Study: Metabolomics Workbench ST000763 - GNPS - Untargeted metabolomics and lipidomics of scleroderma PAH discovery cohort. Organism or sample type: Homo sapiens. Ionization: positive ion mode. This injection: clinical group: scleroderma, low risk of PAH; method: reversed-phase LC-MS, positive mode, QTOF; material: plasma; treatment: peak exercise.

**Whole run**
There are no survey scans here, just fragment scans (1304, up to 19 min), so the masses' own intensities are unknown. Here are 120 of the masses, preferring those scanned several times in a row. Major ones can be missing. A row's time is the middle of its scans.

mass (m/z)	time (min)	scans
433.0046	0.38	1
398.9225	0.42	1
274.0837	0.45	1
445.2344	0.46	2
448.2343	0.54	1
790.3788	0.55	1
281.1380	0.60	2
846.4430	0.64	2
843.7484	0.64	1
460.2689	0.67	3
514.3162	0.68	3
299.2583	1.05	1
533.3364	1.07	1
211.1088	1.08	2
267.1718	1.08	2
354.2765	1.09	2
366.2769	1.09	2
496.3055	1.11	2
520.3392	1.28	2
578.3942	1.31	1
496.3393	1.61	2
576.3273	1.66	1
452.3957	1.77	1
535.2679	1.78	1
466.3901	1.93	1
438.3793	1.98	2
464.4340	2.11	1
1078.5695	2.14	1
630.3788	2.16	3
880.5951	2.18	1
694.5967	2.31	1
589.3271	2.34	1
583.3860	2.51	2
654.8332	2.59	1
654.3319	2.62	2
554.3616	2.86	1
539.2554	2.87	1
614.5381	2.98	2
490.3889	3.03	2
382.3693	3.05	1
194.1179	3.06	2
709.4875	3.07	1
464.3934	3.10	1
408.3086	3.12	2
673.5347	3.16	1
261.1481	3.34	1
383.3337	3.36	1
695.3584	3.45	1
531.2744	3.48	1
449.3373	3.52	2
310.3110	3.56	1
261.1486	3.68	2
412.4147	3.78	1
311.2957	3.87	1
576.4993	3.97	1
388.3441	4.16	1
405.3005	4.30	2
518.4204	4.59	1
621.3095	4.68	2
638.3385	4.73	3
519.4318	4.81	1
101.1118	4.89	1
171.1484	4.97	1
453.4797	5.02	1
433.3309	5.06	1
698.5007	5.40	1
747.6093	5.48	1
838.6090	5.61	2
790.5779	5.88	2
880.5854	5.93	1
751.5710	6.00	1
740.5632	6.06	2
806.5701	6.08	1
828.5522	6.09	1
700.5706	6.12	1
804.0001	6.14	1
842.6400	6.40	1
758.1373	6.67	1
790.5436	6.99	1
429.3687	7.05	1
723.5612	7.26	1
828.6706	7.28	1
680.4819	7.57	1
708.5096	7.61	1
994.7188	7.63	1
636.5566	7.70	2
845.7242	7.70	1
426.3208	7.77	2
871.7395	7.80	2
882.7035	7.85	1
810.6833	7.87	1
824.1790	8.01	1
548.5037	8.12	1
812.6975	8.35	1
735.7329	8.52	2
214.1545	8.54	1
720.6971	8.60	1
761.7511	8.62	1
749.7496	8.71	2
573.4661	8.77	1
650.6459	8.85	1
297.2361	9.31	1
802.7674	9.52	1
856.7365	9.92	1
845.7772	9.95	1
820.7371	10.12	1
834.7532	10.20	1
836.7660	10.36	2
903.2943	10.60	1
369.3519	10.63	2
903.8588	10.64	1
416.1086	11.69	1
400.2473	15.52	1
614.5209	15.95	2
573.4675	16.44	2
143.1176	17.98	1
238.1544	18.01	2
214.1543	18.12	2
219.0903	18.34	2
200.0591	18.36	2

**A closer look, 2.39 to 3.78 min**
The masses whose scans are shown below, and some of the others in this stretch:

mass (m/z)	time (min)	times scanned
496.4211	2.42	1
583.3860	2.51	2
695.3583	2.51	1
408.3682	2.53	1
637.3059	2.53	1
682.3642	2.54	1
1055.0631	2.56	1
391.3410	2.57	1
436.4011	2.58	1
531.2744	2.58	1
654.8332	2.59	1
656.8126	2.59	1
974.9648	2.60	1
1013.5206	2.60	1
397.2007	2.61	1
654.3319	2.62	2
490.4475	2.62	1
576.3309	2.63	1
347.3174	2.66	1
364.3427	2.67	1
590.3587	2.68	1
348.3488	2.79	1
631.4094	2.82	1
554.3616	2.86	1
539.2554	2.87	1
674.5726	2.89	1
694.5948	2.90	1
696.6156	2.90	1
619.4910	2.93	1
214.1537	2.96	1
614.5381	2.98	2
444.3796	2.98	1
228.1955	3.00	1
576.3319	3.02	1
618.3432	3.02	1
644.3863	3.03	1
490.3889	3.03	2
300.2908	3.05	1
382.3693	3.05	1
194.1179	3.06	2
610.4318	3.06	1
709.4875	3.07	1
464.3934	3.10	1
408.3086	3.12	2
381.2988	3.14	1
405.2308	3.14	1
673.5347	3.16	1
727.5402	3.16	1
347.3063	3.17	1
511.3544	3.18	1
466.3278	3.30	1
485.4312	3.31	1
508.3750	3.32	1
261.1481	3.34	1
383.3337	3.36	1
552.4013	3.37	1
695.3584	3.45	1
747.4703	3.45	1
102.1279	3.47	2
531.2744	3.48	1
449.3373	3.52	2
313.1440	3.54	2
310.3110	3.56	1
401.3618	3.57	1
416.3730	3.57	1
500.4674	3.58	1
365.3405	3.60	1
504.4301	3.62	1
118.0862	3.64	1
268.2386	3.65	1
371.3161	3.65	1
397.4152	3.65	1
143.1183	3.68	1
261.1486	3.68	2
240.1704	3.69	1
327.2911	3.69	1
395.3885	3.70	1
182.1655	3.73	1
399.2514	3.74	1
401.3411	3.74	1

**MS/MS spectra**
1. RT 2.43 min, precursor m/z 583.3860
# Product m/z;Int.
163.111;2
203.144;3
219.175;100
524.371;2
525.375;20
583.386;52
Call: Tentative composition C33H51N4O5+. Estimated probability 0.57.
Chance of each structure for C33H47N3O5 [M+NH4]+: CC(C)(C)c1cc(Cn2c(=O)[nH]c(=O)n(Cc3cc(C(C)(C)C)c(O)c(C(C)(C)C)c3)c2=O)cc(C(C)(C)C)c1O (46%) | other (54%)
Fragment ions: 583.386 = C33H51N4O5+ precursor | 219.175 = C15H23O+

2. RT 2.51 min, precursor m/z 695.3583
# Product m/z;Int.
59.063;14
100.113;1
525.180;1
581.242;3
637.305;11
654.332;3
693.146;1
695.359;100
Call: Tentative composition C35H57N2O8P2+. Another ion of the same compound would help confirm this. Estimated probability 0.74.
Fragment ions: 695.359 = C35H57N2O8P2+ precursor | 654.332 = C33H54NO8P2+ loss of C2H3N | 637.305 = C33H51O8P2+ loss of C2H6N2 | 581.242 = C29H43O8P2+ | 525.180 = C25H35O8P2+

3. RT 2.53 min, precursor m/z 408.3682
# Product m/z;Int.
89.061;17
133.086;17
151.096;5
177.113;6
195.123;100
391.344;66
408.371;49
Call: [M+NH4]+ of C22H46O5; a weak lead is 2-[2-[2-(2-tetradecoxyethoxy)ethoxy]ethoxy]ethanol, CCCCCCCCCCCCCCOCCOCCOCCOCCO or something close to it. Estimated probability 0.51.
Fragment ions: 408.371 = C22H50NO5+ precursor | 391.344 = C22H47O5+ loss of NH3 | 195.123 = C8H19O5+ | 151.096 = C6H15O4+

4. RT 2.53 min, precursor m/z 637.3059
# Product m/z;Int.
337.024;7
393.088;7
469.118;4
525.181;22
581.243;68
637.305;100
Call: Tentative composition C33H51O8P2+. Another ion of the same compound would help confirm this. Estimated probability 0.76.
Fragment ions: 637.305 = C33H51O8P2+ precursor | 581.243 = C29H43O8P2+ loss of C4H8 | 525.181 = C25H35O8P2+ | 469.118 = C21H27O8P2+ | 393.088 = C15H23O8P2+

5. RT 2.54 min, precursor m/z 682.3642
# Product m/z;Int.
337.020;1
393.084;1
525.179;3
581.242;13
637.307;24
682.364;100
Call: Losses from the precursor: C2H7N to 637.307. Formula candidates: C31H56NO15+ 0.45; C35H56NO10S+ 0.08. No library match.

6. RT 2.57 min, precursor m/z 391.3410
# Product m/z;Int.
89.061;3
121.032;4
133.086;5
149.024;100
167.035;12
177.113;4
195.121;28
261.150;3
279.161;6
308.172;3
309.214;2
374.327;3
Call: Appears at about the same time as scan 3, and the two masses fit one molecule, C22H46O5, as [M+NH4]+ there and [M+H]+ here. That would make the ion C22H47O5+.

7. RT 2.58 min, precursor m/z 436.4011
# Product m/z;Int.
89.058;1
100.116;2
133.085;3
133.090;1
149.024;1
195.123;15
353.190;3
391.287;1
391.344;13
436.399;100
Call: [M+NH4]+ of C24H50O5; a weak lead is 2-[2-[2-(2-hexadecoxyethoxy)ethoxy]ethoxy]ethanol, CCCCCCCCCCCCCCCCOCCOCCOCCOCCO or something close to it. Estimated probability 0.69.
Fragment ions: 436.399 = C24H54NO5+ precursor | 391.344 = C22H47O5+ loss of C2H7N | 195.123 = C8H19O5+

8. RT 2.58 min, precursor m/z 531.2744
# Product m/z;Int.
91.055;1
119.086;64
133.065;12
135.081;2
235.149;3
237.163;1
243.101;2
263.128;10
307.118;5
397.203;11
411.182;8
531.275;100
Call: Tentative composition C33H39O6+. Another ion of the same compound would help confirm this. Estimated probability 0.83.
Fragment ions: 531.275 = C33H39O6+ precursor | 411.182 = C24H27O6+ | 397.203 = C24H29O5+ | 307.118 = C16H19O6+ | 263.128 = C15H19O4+ | 235.149 = C18H19+ | 133.065 = C9H9O+ | 119.086 = C9H11+

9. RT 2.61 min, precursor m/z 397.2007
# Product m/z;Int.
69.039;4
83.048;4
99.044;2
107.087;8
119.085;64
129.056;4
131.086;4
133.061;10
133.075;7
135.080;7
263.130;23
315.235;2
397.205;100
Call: Low-mass fragments fit 131.086 C10H11+, 129.056 C6H9O3+, 119.085 C9H11+, 107.087 C8H11+. No confident formula. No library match.

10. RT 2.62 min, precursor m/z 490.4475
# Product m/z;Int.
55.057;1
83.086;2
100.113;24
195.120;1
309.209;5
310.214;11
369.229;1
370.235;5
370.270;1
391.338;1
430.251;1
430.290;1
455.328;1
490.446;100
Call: Low-mass fragments fit 100.113 C6H14N+, 83.086 C6H11+. No confident formula. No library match.

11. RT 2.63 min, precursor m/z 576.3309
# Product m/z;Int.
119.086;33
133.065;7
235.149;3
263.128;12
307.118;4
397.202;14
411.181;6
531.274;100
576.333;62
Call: Losses from the precursor: C2H7N to 531.274. Low-mass fragments fit 119.086 C9H11+. Formula candidates: C28H51NO9P+ 0.31; C35H46NO6+ 0.12. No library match.

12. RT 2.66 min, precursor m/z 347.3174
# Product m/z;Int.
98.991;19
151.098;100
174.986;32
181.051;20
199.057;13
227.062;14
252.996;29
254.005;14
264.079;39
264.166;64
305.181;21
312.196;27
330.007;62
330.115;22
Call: Tentative composition C20H43O4+. A better scan would help confirm this.

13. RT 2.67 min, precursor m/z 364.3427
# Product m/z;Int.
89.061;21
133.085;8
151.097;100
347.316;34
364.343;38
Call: [M+NH4]+ of C20H42O4; probably 2-[2-(2-tetradecoxyethoxy)ethoxy]ethanol, CCCCCCCCCCCCCCOCCOCCOCCO or a near isomer. Estimated probability 0.72.
Fragment ions: 364.343 = C20H46NO4+ precursor | 347.316 = C20H43O4+ loss of NH3 | 151.097 = C6H15O4+

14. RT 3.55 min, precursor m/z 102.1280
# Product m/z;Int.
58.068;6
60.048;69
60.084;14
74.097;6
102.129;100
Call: Tentative composition C6H16N+.

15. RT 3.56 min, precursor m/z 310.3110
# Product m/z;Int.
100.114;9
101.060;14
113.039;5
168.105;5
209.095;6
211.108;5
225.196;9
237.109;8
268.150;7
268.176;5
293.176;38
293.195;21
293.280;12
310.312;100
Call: Ion formula C20H40NO+; adduct and structure open. A better scan would help confirm this.

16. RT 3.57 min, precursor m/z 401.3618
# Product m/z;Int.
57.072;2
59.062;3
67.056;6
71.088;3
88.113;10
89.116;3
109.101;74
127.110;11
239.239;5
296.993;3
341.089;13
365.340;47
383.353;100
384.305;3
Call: Tentative composition C24H49O4+. Another ion of the same compound would help confirm this. Estimated probability 0.65.
Fragment ions: 383.353 = C24H47O3+ loss of H2O | 365.340 = C24H45O2+ loss of 2 H2O | 109.101 = C8H13+

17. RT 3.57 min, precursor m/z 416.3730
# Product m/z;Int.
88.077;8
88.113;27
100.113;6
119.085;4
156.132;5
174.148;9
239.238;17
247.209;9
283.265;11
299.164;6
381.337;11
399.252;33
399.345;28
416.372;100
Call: Ion formula C24H50NO4+; adduct and structure open. Estimated probability 0.90.
Fragment ions: 416.372 = C24H50NO4+ precursor | 399.345 = C24H47O4+ loss of NH3 | 381.337 = C24H45O3+ loss of H2O + NH3 | 283.265 = C18H35O2+ | 239.238 = C16H31O+ | 119.085 = C9H11+

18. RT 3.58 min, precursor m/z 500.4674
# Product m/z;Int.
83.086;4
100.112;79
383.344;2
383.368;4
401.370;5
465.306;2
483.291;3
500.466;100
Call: Formula candidates: C30H62NO4+ 0.53. Under C30H62NO4+: assigned ions: 383.368 C28H47+, 100.112 C6H14N+, 83.086 C6H11+. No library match.

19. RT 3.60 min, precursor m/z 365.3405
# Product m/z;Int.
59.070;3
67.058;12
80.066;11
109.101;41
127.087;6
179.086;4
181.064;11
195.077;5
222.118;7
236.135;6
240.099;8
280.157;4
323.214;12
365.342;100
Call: Tentative composition C24H45O2+. A better scan would help confirm this.

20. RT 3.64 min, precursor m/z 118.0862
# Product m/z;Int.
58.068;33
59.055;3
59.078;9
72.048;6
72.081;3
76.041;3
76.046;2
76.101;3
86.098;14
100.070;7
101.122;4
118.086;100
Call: Ion formula C5H12NO2+; adduct and structure open.

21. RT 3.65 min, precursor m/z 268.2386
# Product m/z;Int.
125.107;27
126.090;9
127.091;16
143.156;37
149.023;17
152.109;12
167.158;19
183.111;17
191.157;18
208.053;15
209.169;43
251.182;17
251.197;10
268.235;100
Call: Low-mass fragments fit 125.107 C7H13N2+. No confident formula. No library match.

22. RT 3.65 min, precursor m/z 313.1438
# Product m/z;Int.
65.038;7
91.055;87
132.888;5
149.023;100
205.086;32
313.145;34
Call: [M+H]+ of C19H20O4; probably Benzyl butyl phthalate, CCCCOC(=O)c1ccccc1C(=O)OCc1ccccc1 or a near isomer. Estimated probability 0.81.
Chance of each structure for C19H20O4 [M+H]+: Benzyl butyl phthalate, CCCCOC(=O)c1ccccc1C(=O)OCc1ccccc1 (45%) | other (55%)
Fragment ions: 313.145 = C19H21O4+ precursor | 205.086 = C12H13O3+ | 149.023 = C8H5O3+ | 91.055 = C7H7+ | 65.038 = C5H5+

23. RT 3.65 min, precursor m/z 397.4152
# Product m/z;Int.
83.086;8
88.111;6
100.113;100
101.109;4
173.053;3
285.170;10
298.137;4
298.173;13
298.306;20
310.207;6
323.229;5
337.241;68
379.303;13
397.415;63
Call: Low-mass fragments fit 100.113 C6H14N+, 88.111 C5H14N+, 83.086 C6H11+. No confident formula. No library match.

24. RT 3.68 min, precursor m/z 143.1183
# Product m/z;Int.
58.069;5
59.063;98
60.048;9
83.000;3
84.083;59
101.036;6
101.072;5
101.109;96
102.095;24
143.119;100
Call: Tentative composition C7H15N2O+. This spectrum alone may not be enough to confirm it.

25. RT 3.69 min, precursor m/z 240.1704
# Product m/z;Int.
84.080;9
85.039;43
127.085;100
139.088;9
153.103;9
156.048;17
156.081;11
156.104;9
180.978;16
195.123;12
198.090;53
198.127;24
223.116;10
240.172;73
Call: Low-mass fragments fit 153.103 C8H13N2O+, 85.039 C3H5N2O+, 84.080 C5H10N+. No confident formula. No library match.

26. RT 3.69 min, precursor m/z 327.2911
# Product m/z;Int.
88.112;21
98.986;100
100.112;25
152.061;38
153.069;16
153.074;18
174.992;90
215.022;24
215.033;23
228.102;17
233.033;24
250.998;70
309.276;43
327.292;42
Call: Low-mass fragments fit 100.112 C6H14N+, 88.112 C5H14N+. No confident formula. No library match.

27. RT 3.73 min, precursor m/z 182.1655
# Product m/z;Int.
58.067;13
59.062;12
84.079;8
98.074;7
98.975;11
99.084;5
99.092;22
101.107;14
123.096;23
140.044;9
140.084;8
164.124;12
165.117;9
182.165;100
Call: Tentative composition C10H20N3+. A better scan would help confirm this.

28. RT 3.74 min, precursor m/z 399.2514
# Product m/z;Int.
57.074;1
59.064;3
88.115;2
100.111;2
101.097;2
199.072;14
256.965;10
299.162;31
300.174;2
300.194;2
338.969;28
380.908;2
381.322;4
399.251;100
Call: [M+H]+ of C18H39O7P, probably Tri(butoxyethyl)phosphate, CCCCOCCOP(=O)(OCCOCCCC)OCCOCCCC. Estimated probability 0.78.
Chance of each structure for C18H39O7P [M+H]+: Tri(butoxyethyl)phosphate, CCCCOCCOP(=O)(OCCOCCCC)OCCOCCCC (78%) | other (22%)
Fragment ions: 399.251 = C18H40O7P+ precursor | 299.162 = C12H28O6P+ from *OP(=O)(OCCOCCCC)OCCOCCCC | 199.072 = C6H16O5P+ | 101.097 = C6H13O+ from *CCOCCCC

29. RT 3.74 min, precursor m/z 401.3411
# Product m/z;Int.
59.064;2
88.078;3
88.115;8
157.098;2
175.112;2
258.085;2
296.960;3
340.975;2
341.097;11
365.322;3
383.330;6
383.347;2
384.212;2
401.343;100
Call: Tentative composition C27H45O2+.

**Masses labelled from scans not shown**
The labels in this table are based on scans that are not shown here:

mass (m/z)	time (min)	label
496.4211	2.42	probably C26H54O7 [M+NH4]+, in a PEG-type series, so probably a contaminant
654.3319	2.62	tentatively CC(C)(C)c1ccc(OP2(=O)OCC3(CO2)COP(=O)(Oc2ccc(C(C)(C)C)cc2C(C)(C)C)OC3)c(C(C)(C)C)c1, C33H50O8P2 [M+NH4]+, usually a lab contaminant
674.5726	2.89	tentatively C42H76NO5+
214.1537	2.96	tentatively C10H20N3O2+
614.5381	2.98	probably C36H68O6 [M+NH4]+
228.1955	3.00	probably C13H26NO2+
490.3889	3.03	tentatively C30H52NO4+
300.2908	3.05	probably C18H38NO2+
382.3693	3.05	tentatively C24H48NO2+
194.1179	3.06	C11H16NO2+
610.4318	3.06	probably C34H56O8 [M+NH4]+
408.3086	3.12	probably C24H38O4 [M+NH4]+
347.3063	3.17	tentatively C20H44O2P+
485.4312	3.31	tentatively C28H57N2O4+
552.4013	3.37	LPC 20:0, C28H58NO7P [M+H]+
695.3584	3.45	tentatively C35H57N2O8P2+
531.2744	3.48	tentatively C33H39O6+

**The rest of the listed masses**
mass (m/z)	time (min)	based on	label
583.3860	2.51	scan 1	tentatively C33H51N4O5+
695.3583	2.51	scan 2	tentatively C35H57N2O8P2+
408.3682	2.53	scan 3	tentatively 2-[2-[2-(2-tetradecoxyethoxy)ethoxy]ethoxy]ethanol or an isomer, C22H46O5 [M+NH4]+, usually a lab contaminant
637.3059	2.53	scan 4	tentatively C33H51O8P2+
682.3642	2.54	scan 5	unlabelled
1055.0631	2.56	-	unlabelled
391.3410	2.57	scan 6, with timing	probably [M+H]+ of the molecule that gives 408.3682 (C22H46O5), usually a lab contaminant
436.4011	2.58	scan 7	tentatively 2-[2-[2-(2-hexadecoxyethoxy)ethoxy]ethoxy]ethanol or an isomer, C24H50O5 [M+NH4]+, usually a lab contaminant
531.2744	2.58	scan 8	tentatively C33H39O6+
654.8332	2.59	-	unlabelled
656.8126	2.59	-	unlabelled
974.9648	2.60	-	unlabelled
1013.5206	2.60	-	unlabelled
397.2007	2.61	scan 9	unlabelled
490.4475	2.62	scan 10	unlabelled
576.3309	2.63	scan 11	unlabelled
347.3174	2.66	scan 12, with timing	probably [M+H]+ of the molecule that gives 364.3427 (likely 2-[2-(2-tetradecoxyethoxy)ethoxy]ethanol or an isomer), usually a lab contaminant
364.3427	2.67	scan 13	likely 2-[2-(2-tetradecoxyethoxy)ethoxy]ethanol or an isomer, C20H42O4 [M+NH4]+, usually a lab contaminant
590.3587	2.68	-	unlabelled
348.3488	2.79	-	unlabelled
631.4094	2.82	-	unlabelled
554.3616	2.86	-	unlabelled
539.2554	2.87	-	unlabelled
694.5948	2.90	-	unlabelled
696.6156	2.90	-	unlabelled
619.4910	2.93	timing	probably [M+Na]+ of the molecule that gives 614.5381 (C36H68O6)
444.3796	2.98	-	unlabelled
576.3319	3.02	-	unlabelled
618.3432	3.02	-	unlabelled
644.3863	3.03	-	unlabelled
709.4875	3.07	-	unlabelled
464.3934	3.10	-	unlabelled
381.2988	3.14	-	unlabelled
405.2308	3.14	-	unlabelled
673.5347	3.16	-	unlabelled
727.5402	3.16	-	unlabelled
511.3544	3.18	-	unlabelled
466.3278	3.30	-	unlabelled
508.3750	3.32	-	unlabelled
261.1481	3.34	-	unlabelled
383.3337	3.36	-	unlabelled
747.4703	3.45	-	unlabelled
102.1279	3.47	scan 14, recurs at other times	tentatively C6H16N+ (perhaps background, or a peak's tail)
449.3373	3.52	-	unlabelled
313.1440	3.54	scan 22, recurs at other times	likely Benzyl butyl phthalate or an isomer, C19H20O4 [M+H]+, usually a lab contaminant (perhaps background, or a peak's tail)
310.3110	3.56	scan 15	probably C20H40NO+
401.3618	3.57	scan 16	tentatively C24H49O4+
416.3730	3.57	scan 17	C24H50NO4+
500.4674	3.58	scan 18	unlabelled
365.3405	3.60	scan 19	tentatively C24H45O2+
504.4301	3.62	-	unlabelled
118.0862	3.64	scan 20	probably C5H12NO2+
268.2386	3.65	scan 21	unlabelled
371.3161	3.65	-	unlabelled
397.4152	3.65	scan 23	unlabelled
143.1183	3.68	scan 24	tentatively C7H15N2O+
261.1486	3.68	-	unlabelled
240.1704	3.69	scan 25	unlabelled
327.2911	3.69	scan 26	unlabelled
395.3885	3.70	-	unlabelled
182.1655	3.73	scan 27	tentatively C10H20N3+
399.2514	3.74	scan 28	likely Tri(butoxyethyl)phosphate, C18H39O7P [M+H]+, usually a lab contaminant
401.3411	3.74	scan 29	tentatively C27H45O2+

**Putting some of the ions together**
- At 2.53 min, 2 masses probably come from one molecule, tentatively 2-[2-[2-(2-tetradecoxyethoxy)ethoxy]ethoxy]ethanol or an isomer (C22H46O5), usually a lab contaminant: 408.3682 [M+NH4]+ and 391.3410 [M+H]+.
- At 2.67 min, 2 masses probably come from one molecule, likely 2-[2-(2-tetradecoxyethoxy)ethoxy]ethanol or an isomer (C20H42O4), usually a lab contaminant: 364.3427 [M+NH4]+ and 347.3174 [M+H]+.
- At 2.98 min, 2 masses probably come from one molecule, C36H68O6: 614.5381 [M+NH4]+ and 619.4910 [M+Na]+.